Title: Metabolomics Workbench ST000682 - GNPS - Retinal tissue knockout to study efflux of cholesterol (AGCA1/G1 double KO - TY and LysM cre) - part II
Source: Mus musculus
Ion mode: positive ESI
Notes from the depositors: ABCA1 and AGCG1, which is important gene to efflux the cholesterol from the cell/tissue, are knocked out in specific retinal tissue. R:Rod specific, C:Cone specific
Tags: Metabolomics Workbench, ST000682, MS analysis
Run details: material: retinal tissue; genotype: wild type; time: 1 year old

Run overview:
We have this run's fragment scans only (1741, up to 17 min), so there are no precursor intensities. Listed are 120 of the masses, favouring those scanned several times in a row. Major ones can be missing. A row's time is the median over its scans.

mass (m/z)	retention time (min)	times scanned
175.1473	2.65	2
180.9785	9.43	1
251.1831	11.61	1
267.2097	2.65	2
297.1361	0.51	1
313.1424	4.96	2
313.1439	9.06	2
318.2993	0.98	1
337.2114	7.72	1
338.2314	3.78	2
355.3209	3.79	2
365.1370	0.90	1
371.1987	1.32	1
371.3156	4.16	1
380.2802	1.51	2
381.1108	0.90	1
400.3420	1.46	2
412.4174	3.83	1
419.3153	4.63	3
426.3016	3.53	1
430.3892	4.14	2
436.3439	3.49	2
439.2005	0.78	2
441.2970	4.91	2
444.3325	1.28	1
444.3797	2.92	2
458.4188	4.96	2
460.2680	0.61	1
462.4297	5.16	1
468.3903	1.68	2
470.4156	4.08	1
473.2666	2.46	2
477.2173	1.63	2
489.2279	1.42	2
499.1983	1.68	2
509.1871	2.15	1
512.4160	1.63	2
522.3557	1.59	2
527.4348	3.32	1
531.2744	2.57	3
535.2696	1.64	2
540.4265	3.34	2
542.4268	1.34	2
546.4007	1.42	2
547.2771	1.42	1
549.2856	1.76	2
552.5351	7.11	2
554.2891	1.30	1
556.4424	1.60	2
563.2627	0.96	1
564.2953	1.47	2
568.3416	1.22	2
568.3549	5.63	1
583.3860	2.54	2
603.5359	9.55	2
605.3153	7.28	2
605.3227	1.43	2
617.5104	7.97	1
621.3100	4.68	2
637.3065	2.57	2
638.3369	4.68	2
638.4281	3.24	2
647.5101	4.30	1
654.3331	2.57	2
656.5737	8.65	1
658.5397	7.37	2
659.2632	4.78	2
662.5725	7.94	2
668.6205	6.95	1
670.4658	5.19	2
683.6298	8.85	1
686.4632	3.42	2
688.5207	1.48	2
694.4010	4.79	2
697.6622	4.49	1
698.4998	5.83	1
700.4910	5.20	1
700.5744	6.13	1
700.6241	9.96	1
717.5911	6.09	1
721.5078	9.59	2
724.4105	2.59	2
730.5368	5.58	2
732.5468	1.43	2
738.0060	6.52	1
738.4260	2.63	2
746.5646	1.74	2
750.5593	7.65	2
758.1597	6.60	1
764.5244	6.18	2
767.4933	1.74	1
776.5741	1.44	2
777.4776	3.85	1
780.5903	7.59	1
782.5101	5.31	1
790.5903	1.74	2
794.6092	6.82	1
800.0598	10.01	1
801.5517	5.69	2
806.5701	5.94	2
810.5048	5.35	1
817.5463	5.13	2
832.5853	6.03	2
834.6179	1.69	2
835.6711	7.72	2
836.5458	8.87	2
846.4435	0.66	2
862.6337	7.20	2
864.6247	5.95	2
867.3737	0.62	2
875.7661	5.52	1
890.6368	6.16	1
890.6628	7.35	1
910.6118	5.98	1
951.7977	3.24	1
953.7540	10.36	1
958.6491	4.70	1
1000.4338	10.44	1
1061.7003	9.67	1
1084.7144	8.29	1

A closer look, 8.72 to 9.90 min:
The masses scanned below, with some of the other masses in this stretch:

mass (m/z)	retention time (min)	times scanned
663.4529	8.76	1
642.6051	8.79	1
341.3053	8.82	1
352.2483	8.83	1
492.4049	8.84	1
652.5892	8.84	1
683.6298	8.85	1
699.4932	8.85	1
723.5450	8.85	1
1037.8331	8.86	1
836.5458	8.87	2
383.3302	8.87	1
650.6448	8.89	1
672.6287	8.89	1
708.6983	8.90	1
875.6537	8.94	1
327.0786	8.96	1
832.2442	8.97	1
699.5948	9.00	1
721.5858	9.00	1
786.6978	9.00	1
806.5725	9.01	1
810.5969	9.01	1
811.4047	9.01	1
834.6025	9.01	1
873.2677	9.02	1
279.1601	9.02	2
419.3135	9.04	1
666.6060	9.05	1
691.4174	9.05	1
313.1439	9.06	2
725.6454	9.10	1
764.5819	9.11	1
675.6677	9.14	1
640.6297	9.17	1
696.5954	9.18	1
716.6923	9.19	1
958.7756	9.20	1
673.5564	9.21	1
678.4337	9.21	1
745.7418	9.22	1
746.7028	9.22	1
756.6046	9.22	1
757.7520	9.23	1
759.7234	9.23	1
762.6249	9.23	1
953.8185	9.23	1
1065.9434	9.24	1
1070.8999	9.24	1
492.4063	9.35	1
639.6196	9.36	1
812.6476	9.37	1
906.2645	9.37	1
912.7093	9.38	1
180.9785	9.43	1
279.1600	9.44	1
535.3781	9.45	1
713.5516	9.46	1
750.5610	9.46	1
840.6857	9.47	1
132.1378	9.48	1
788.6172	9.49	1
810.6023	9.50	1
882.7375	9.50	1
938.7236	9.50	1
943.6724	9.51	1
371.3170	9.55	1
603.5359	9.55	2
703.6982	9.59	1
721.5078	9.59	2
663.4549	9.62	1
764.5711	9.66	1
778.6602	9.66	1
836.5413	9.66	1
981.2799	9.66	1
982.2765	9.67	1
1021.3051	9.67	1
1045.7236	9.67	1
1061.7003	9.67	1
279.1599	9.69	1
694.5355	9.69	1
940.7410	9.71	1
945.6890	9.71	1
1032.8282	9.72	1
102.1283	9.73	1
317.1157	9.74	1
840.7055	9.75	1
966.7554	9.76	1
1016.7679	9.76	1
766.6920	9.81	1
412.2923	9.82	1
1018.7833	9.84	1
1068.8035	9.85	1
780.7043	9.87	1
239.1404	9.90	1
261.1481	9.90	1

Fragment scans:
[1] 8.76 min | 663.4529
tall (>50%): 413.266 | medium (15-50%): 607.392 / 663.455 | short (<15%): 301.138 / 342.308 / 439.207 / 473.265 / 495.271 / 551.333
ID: Ion formula probably C42H64O4P+. This spectrum alone may not be enough to confirm it.

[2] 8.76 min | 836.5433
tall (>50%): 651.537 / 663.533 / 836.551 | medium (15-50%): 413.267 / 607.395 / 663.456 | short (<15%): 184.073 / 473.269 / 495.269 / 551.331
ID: Level 3: PS 40:6 | C46H78NO10P | [M+H]+.
Annotated peaks:
  m/z 473.269 C24H42O7P+
  m/z 495.269 C23H44O9P+
  m/z 551.331 C27H52O9P+
  m/z 607.395 C31H60O9P+
  m/z 663.456 C35H68O9P+ loss of C11H11NO
  m/z 836.551 precursor

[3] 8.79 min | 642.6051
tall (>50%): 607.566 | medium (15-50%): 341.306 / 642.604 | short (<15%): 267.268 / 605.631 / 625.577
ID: Lipid: DG 18:0_18:0 (C39H76O5, [M+NH4]+).
Annotated peaks:
  m/z 341.306 C21H41O3+
  m/z 607.566 C39H75O4+ loss of H2O + NH3
  m/z 642.604 precursor

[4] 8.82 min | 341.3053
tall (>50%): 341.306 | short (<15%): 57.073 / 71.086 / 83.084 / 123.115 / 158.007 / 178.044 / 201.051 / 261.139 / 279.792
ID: Ion formula C21H41O3+; adduct and structure open.

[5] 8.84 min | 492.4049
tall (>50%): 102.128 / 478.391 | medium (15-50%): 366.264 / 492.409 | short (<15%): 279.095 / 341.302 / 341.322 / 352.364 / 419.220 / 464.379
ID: Ion formula C30H54NO4+; adduct and structure open. Estimated probability 0.96.
Annotated peaks:
  m/z 102.128 C6H16N+
  m/z 341.322 C25H41+ loss of C5H13NO4
  m/z 366.264 C21H36NO4+ loss of C9H18
  m/z 478.391 C29H52NO4+ loss of CH2
  m/z 492.409 precursor

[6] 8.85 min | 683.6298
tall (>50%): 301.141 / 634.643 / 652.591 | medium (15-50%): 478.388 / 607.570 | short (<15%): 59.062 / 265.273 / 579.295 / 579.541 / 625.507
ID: Ion formula probably C41H83N2O5+. This ion alone may not settle the call.

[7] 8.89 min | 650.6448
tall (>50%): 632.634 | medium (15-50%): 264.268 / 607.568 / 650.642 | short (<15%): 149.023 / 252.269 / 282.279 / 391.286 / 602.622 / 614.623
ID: ceramide; Cer 18:1;O2/24:0; C42H83NO3; [M+H]+.
Annotated peaks:
  m/z 264.268 C18H34N+
  m/z 282.279 C18H36NO+
  m/z 614.623 C42H80NO+ loss of 2 H2O
  m/z 632.634 C42H82NO2+ loss of H2O
  m/z 650.642 precursor

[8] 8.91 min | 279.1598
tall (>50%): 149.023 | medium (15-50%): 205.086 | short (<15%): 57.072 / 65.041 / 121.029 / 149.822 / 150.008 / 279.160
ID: C16H23O4+; most likely C16H22O4 as [M+H]+. No structure assigned. Estimated probability 0.96.
Annotated peaks:
  m/z 121.029 C7H5O2+ loss of C9H18O2
  m/z 149.023 C8H5O3+ loss of C8H18O
  m/z 205.086 C12H13O3+ loss of C4H10O
  m/z 279.160 precursor
Chance of each structure for C16H22O4 [M+H]+:
  0.42 Octyl hydrogen phthalate, CCCCCCCCOC(=O)c1ccccc1C(=O)O
  0.11 Dibutyl phthalate, CCCCOC(=O)c1ccccc1C(=O)OCCCC
  0.03 Diisobutyl phthalate, CC(C)COC(=O)c1ccccc1C(=O)OCC(C)C
  0.03 MEHP, CCCCC(CC)COC(=O)c1ccccc1C(=O)O
  0.03 Butyl isobutyl phthalate, CCCCOC(=O)c1ccccc1C(=O)OCC(C)C
  0.38 not listed

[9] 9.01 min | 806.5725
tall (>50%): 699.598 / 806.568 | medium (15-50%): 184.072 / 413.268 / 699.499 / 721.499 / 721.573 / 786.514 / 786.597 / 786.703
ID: Fragments are those of a phosphatidylcholine. Mass fits PC 38:6, C46H80NO8P, as [M+H]+.
Annotated peaks:
  m/z 184.072 C5H15NO4P+
  m/z 699.499 C39H72O8P+ loss of C7H9N
  m/z 699.598 C45H79O5+ loss of CH2NO3P
  m/z 721.499 C45H70O5P+
  m/z 806.568 precursor

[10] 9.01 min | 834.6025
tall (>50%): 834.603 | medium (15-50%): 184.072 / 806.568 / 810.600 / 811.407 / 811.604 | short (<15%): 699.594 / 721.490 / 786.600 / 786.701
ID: Fragments are those of a phosphatidylcholine. Mass fits PC 40:6, C48H84NO8P, as [M+H]+.
Annotated peaks:
  m/z 184.072 C5H15NO4P+
  m/z 699.594 C45H79O5+ loss of C3H6NO3P
  m/z 806.568 C46H81NO8P+ loss of C2H4
  m/z 834.603 precursor

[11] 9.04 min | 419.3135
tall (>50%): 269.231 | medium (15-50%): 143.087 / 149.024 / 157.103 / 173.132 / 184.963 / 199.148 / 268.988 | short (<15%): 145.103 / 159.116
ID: By mass alone: 143.087 C11H11+.

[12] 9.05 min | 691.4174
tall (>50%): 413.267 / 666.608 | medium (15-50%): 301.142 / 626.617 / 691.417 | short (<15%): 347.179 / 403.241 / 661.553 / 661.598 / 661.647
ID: Ion formula probably C40H60NaO8+. A better scan would help confirm this. Estimated probability 0.72.

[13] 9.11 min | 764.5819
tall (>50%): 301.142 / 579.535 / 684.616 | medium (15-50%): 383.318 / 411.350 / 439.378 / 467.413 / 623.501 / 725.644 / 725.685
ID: Losses from the precursor: HPO3 to 684.616.

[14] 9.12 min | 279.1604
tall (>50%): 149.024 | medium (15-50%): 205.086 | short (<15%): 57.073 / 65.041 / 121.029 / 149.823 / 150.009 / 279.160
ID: C16H23O4+; most likely C16H22O4 as [M+H]+. No structure assigned. Estimated probability 0.96. Likely class: Benzene and substituted derivatives.
Annotated peaks:
  m/z 121.029 C7H5O2+ loss of C9H18O2
  m/z 149.024 C8H5O3+ loss of C8H18O
  m/z 205.086 C12H13O3+ loss of C4H10O
  m/z 279.160 precursor
Chance of each structure for C16H22O4 [M+H]+:
  0.46 Octyl hydrogen phthalate, CCCCCCCCOC(=O)c1ccccc1C(=O)O
  0.11 Dibutyl phthalate, CCCCOC(=O)c1ccccc1C(=O)OCCCC
  0.03 Diisobutyl phthalate, CC(C)COC(=O)c1ccccc1C(=O)OCC(C)C
  0.40 not listed

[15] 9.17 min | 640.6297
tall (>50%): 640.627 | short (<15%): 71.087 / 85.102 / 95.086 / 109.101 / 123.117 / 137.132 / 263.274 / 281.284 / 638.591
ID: By mass alone: 123.117 C9H15+, 109.101 C8H13+, 95.086 C7H11+, 85.102 C6H13+.

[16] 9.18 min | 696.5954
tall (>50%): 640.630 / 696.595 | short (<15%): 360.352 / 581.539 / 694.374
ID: Likely inorganic or metal-containing ion. A better scan would help confirm this. Estimated probability 0.78.

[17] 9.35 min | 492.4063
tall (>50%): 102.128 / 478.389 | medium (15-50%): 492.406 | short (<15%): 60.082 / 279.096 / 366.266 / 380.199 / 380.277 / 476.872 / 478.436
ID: Ion formula probably C30H54NO4+. Estimated probability 0.50.
Annotated peaks:
  m/z 60.082 C3H10N+
  m/z 102.128 C6H16N+
  m/z 366.266 C21H36NO4+ loss of C9H18
  m/z 478.389 C29H52NO4+ loss of CH2
  m/z 492.406 precursor

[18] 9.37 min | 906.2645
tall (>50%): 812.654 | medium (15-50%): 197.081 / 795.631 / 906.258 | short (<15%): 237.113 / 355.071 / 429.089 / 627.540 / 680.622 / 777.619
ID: Likely siloxane background ion. A better scan would help confirm this. Estimated probability 0.93.

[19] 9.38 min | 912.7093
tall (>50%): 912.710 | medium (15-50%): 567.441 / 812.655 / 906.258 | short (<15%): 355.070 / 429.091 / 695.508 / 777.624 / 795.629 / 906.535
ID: The ion is best explained as C59H94NO6+.
Annotated peaks:
  m/z 567.441 C37H59O4+
  m/z 695.508 C47H67O4+
  m/z 777.624 C54H81O3+ loss of C5H13NO3
  m/z 795.629 C54H83O4+ loss of C5H11NO2
  m/z 812.655 C54H86NO4+ loss of C5H8O2
  m/z 912.710 precursor

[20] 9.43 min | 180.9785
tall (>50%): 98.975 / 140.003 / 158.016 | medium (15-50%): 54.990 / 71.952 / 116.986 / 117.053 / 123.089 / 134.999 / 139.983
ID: Likely iron adduct ion: FeC7H9S+. Estimated probability 0.77.

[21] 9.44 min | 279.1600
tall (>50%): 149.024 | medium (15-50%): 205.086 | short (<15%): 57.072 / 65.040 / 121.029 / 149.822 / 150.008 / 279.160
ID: C16H23O4+; most likely C16H22O4 as [M+H]+. No structure assigned. Estimated probability 0.96. Likely class: Benzene and substituted derivatives.
Annotated peaks:
  m/z 121.029 C7H5O2+ loss of C9H18O2
  m/z 149.024 C8H5O3+ loss of C8H18O
  m/z 205.086 C12H13O3+ loss of C4H10O
  m/z 279.160 precursor

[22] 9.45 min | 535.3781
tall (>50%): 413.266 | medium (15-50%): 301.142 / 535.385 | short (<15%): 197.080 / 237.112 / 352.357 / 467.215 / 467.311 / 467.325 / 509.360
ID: Tentative formulas, best first: C27H55N2O6S+, score 0.29.

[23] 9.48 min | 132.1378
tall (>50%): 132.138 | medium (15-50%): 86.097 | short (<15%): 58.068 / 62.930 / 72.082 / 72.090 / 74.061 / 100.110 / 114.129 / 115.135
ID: C7H18NO+; most likely C7H17NO as [M+H]+. No structure assigned. Estimated probability 0.90.
Annotated peaks:
  m/z 86.097 C5H12N+ loss of C2H6O
  m/z 132.138 precursor

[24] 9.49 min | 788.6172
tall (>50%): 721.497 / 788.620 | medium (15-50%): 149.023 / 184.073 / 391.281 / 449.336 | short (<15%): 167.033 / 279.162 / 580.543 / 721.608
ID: Ion formula probably C44H87NO8P+.

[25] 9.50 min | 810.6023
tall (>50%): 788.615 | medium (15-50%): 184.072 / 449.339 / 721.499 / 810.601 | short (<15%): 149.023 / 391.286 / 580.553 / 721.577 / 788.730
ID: Ion formula probably C46H85NO8P+.

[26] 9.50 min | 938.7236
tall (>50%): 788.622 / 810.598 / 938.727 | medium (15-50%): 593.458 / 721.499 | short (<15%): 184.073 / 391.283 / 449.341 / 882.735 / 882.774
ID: Ion formula probably C61H96NO6+. Estimated probability 0.60.
Annotated peaks:
  m/z 391.283 C24H39O4+
  m/z 449.341 C31H45O2+
  m/z 593.458 C39H61O4+
  m/z 788.622 C51H82NO5+ loss of C10H14O
  m/z 810.598 C53H80NO5+ loss of C8H16O
  m/z 882.735 C59H96NO4+ loss of C2O2
  m/z 938.727 precursor

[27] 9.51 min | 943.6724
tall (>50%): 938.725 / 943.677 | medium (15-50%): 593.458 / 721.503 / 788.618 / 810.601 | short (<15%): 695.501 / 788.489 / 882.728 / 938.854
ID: Ion formula probably C61H92NaO6+. This ion alone may not settle the call.

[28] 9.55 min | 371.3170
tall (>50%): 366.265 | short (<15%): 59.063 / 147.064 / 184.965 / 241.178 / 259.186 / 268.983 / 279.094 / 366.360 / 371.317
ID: Ion formula probably C22H43O4+. Much of the strong signal is not assigned to this ion.

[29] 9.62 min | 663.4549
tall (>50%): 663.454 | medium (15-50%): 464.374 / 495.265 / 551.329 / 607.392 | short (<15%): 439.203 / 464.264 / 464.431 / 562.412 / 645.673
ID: Likely Tris(2,4-di-tert-butylphenyl)phosphate, CC(C)(C)c1ccc(OP(=O)(Oc2ccc(C(C)(C)C)cc2C(C)(C)C)Oc2ccc(C(C)(C)C)cc2C(C)(C)C)c(C(C)(C)C)c1 or a close isomer (C42H63O4P, [M+H]+). Estimated probability 0.90.
Annotated peaks:
  m/z 439.203 C26H32O4P+
  m/z 495.265 C30H40O4P+ loss of C12H24
  m/z 551.329 C34H48O4P+ loss of C8H16
  m/z 607.392 C38H56O4P+ loss of C4H8
  m/z 663.454 precursor
Chance of each structure for C42H63O4P [M+H]+:
  0.45 Tris(2,4-di-tert-butylphenyl)phosphate, CC(C)(C)c1ccc(OP(=O)(Oc2ccc(C(C)(C)C)cc2C(C)(C)C)Oc2ccc(C(C)(C)C)cc2C(C)(C)C)c(C(C)(C)C)c1
  0.55 not listed

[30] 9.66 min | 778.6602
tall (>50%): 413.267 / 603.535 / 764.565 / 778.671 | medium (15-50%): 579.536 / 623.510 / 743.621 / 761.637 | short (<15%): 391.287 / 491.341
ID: Losses from the precursor: NH3 to 761.637, H2O + NH3 to 743.621.

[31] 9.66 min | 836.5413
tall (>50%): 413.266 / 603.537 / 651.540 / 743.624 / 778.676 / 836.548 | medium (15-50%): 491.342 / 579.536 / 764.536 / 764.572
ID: Formula only (level 4): ion C46H79NO10P+; adduct uncertain.
Annotated peaks:
  m/z 413.266 C19H42O7P+
  m/z 579.536 C37H71O4+
  m/z 603.537 C39H71O4+
  m/z 836.548 precursor

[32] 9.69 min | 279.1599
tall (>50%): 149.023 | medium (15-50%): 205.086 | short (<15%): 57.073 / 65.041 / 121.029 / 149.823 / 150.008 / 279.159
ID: C16H23O4+; most likely C16H22O4 as [M+H]+. No structure assigned. Estimated probability 0.96.
Annotated peaks:
  m/z 121.029 C7H5O2+ loss of C9H18O2
  m/z 149.023 C8H5O3+ loss of C8H18O
  m/z 205.086 C12H13O3+ loss of C4H10O
  m/z 279.159 precursor

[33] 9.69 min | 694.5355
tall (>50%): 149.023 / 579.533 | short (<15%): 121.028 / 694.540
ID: Ion formula probably C37H77NO8P+. Estimated probability 0.64.
Annotated peaks:
  m/z 121.028 C7H5O2+
  m/z 149.023 C8H5O3+
  m/z 694.540 precursor

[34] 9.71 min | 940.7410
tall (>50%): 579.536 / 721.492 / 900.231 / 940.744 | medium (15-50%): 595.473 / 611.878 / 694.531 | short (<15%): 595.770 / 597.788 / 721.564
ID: Lipid: TG 58:12 (C61H94O6, [M+NH4]+).
Annotated peaks:
  m/z 579.536 C37H71O4+
  m/z 595.473 C39H63O4+
  m/z 940.744 precursor

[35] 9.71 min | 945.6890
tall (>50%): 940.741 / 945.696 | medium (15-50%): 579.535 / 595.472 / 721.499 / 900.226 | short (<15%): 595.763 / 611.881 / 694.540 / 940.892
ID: Elutes with scan 34, and the two masses fit one molecule, C61H94O6, as [M+NH4]+ there and [M+Na]+ here. So this ion is probably C61H94NaO6+.

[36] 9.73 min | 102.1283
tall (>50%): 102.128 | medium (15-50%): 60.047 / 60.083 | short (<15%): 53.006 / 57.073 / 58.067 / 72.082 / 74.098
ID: Ion formula probably C6H16N+.

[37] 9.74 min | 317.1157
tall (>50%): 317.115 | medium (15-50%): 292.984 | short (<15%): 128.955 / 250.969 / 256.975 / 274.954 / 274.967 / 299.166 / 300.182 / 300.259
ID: Ion formula probably C16H22KO4+. A better scan would help confirm this.

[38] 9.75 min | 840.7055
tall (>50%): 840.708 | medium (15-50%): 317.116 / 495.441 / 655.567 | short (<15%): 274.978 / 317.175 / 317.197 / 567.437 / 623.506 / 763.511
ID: triacylglycerol; TG 50:6; C53H90O6; [M+NH4]+.
Annotated peaks:
  m/z 317.175 C19H25O4+
  m/z 317.197 C16H29O6+
  m/z 495.441 C31H59O4+
  m/z 567.437 C37H59O4+
  m/z 623.506 C41H67O4+
  m/z 655.567 C43H75O4+ loss of C10H19NO2
  m/z 840.708 precursor

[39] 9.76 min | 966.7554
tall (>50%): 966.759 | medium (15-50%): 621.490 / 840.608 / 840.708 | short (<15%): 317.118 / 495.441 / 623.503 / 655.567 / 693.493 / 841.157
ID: Ion formula probably C63H100NO6+. Estimated probability 0.77.
Annotated peaks:
  m/z 317.118 C21H17O3+
  m/z 495.441 C31H59O4+
  m/z 621.490 C41H65O4+
  m/z 623.503 C41H67O4+
  m/z 655.567 C43H75O4+
  m/z 693.493 C47H65O4+
  m/z 840.608 C54H82NO6+ loss of C9H18
  m/z 966.759 precursor

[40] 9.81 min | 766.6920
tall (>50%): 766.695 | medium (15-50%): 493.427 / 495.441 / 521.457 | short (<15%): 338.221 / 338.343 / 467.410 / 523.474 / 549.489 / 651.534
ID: Ion formula C47H92NO6+; adduct and structure open. Estimated probability 1.00.
Annotated peaks:
  m/z 338.343 C22H44NO+
  m/z 467.410 C29H55O4+
  m/z 493.427 C31H57O4+
  m/z 495.441 C31H59O4+
  m/z 521.457 C33H61O4+
  m/z 523.474 C33H63O4+
  m/z 549.489 C35H65O4+
  m/z 766.695 precursor

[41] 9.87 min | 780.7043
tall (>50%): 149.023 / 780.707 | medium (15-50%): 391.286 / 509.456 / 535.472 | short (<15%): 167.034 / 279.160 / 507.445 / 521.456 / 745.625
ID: Lipid: TG 45:1 (C48H90O6, [M+NH4]+).
Annotated peaks:
  m/z 149.023 C8H5O3+
  m/z 167.034 C8H7O4+
  m/z 279.160 C16H23O4+
  m/z 391.286 C24H39O4+
  m/z 507.445 C32H59O4+
  m/z 509.456 C32H61O4+
  m/z 521.456 C33H61O4+
  m/z 535.472 C34H63O4+
  m/z 780.707 precursor

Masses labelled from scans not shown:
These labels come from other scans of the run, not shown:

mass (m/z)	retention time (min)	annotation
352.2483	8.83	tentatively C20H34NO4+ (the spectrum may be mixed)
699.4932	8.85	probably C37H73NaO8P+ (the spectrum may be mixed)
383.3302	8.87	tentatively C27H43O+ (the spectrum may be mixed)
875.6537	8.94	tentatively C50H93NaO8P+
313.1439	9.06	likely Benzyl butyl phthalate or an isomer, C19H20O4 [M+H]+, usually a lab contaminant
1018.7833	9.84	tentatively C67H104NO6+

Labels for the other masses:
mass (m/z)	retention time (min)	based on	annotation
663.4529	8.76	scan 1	tentatively C42H64O4P+
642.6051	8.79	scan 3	DG 18:0_18:0, C39H76O5 [M+NH4]+
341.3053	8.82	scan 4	probably C21H41O3+
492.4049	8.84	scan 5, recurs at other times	C30H54NO4+ (perhaps background, or a peak's tail)
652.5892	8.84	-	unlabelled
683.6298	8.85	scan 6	tentatively C41H83N2O5+
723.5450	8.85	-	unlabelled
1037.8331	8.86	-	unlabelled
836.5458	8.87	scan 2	PS 40:6, C46H78NO10P [M+H]+
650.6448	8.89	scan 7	Cer 18:1;O2/24:0, C42H83NO3 [M+H]+
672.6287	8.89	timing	probably [M+Na]+ of the molecule that gives 650.6448 (Cer 18:1;O2/24:0)
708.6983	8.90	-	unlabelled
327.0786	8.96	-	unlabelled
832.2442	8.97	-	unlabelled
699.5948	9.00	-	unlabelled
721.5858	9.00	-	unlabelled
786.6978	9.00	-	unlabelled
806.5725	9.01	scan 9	PC 38:6, C46H80NO8P [M+H]+
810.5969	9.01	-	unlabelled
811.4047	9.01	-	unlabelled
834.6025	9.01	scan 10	PC 40:6, C48H84NO8P [M+H]+
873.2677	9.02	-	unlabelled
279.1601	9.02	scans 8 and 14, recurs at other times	probably C16H22O4 [M+H]+ (perhaps background, or a peak's tail)
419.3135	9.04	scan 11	unlabelled
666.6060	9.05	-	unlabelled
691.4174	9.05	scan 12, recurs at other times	tentatively C40H60NaO8+ (perhaps background, or a peak's tail)
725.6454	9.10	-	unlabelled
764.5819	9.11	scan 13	unlabelled
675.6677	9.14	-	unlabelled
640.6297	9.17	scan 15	unlabelled
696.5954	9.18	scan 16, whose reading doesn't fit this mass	unlabelled
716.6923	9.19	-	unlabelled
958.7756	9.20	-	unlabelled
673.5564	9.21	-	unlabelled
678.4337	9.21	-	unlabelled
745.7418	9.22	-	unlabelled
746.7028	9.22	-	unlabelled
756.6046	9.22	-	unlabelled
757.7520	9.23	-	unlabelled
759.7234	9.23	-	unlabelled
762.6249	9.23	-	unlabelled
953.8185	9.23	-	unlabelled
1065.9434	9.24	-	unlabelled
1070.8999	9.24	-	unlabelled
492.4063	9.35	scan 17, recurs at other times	tentatively C30H54NO4+ (perhaps background, or a peak's tail)
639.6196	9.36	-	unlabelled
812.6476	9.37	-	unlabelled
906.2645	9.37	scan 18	probably a siloxane background ion
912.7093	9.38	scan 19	C59H94NO6+
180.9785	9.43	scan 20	probably an iron adduct ion
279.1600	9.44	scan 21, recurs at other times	probably C16H22O4 [M+H]+ (perhaps background, or a peak's tail)
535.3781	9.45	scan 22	unlabelled
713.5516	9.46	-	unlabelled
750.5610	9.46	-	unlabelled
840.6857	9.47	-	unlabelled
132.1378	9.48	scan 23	probably C7H17NO [M+H]+
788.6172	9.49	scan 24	tentatively C44H87NO8P+
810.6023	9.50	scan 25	tentatively C46H85NO8P+
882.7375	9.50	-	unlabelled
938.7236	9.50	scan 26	tentatively C61H96NO6+
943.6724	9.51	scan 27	tentatively C61H92NaO6+
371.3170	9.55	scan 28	tentatively C22H43O4+ (the spectrum may be mixed)
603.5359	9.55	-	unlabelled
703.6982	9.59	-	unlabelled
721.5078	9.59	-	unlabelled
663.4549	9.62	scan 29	likely Tris(2,4-di-tert-butylphenyl)phosphate or an isomer, C42H63O4P [M+H]+, usually a lab contaminant
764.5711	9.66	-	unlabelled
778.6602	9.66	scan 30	unlabelled
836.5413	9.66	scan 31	C46H79NO10P+
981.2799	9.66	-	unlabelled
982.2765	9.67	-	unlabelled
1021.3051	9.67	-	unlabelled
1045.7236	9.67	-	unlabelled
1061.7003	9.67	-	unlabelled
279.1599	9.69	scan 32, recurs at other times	probably C16H22O4 [M+H]+ (perhaps background, or a peak's tail)
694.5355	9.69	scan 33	tentatively C37H77NO8P+
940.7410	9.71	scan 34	TG 58:12, C61H94O6 [M+NH4]+
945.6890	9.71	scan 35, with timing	probably [M+Na]+ of the molecule that gives 940.7410 (TG 58:12)
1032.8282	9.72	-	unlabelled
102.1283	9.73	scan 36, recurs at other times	tentatively C6H16N+ (perhaps background, or a peak's tail)
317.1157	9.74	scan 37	tentatively C16H22KO4+
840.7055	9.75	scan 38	TG 50:6, C53H90O6 [M+NH4]+
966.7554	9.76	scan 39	tentatively C63H100NO6+
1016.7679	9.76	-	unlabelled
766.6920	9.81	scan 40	C47H92NO6+
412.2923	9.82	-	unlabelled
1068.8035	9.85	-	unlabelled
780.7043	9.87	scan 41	TG 45:1, C48H90O6 [M+NH4]+
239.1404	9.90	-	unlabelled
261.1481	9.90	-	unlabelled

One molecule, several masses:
- At 8.89 min, 2 masses probably come from one molecule, Cer 18:1;O2/24:0 (C42H83NO3): 650.6448 [M+H]+ and 672.6287 [M+Na]+.
- At 9.71 min, 2 masses probably come from one molecule, TG 58:12 (C61H94O6): 940.7410 [M+NH4]+ and 945.6890 [M+Na]+.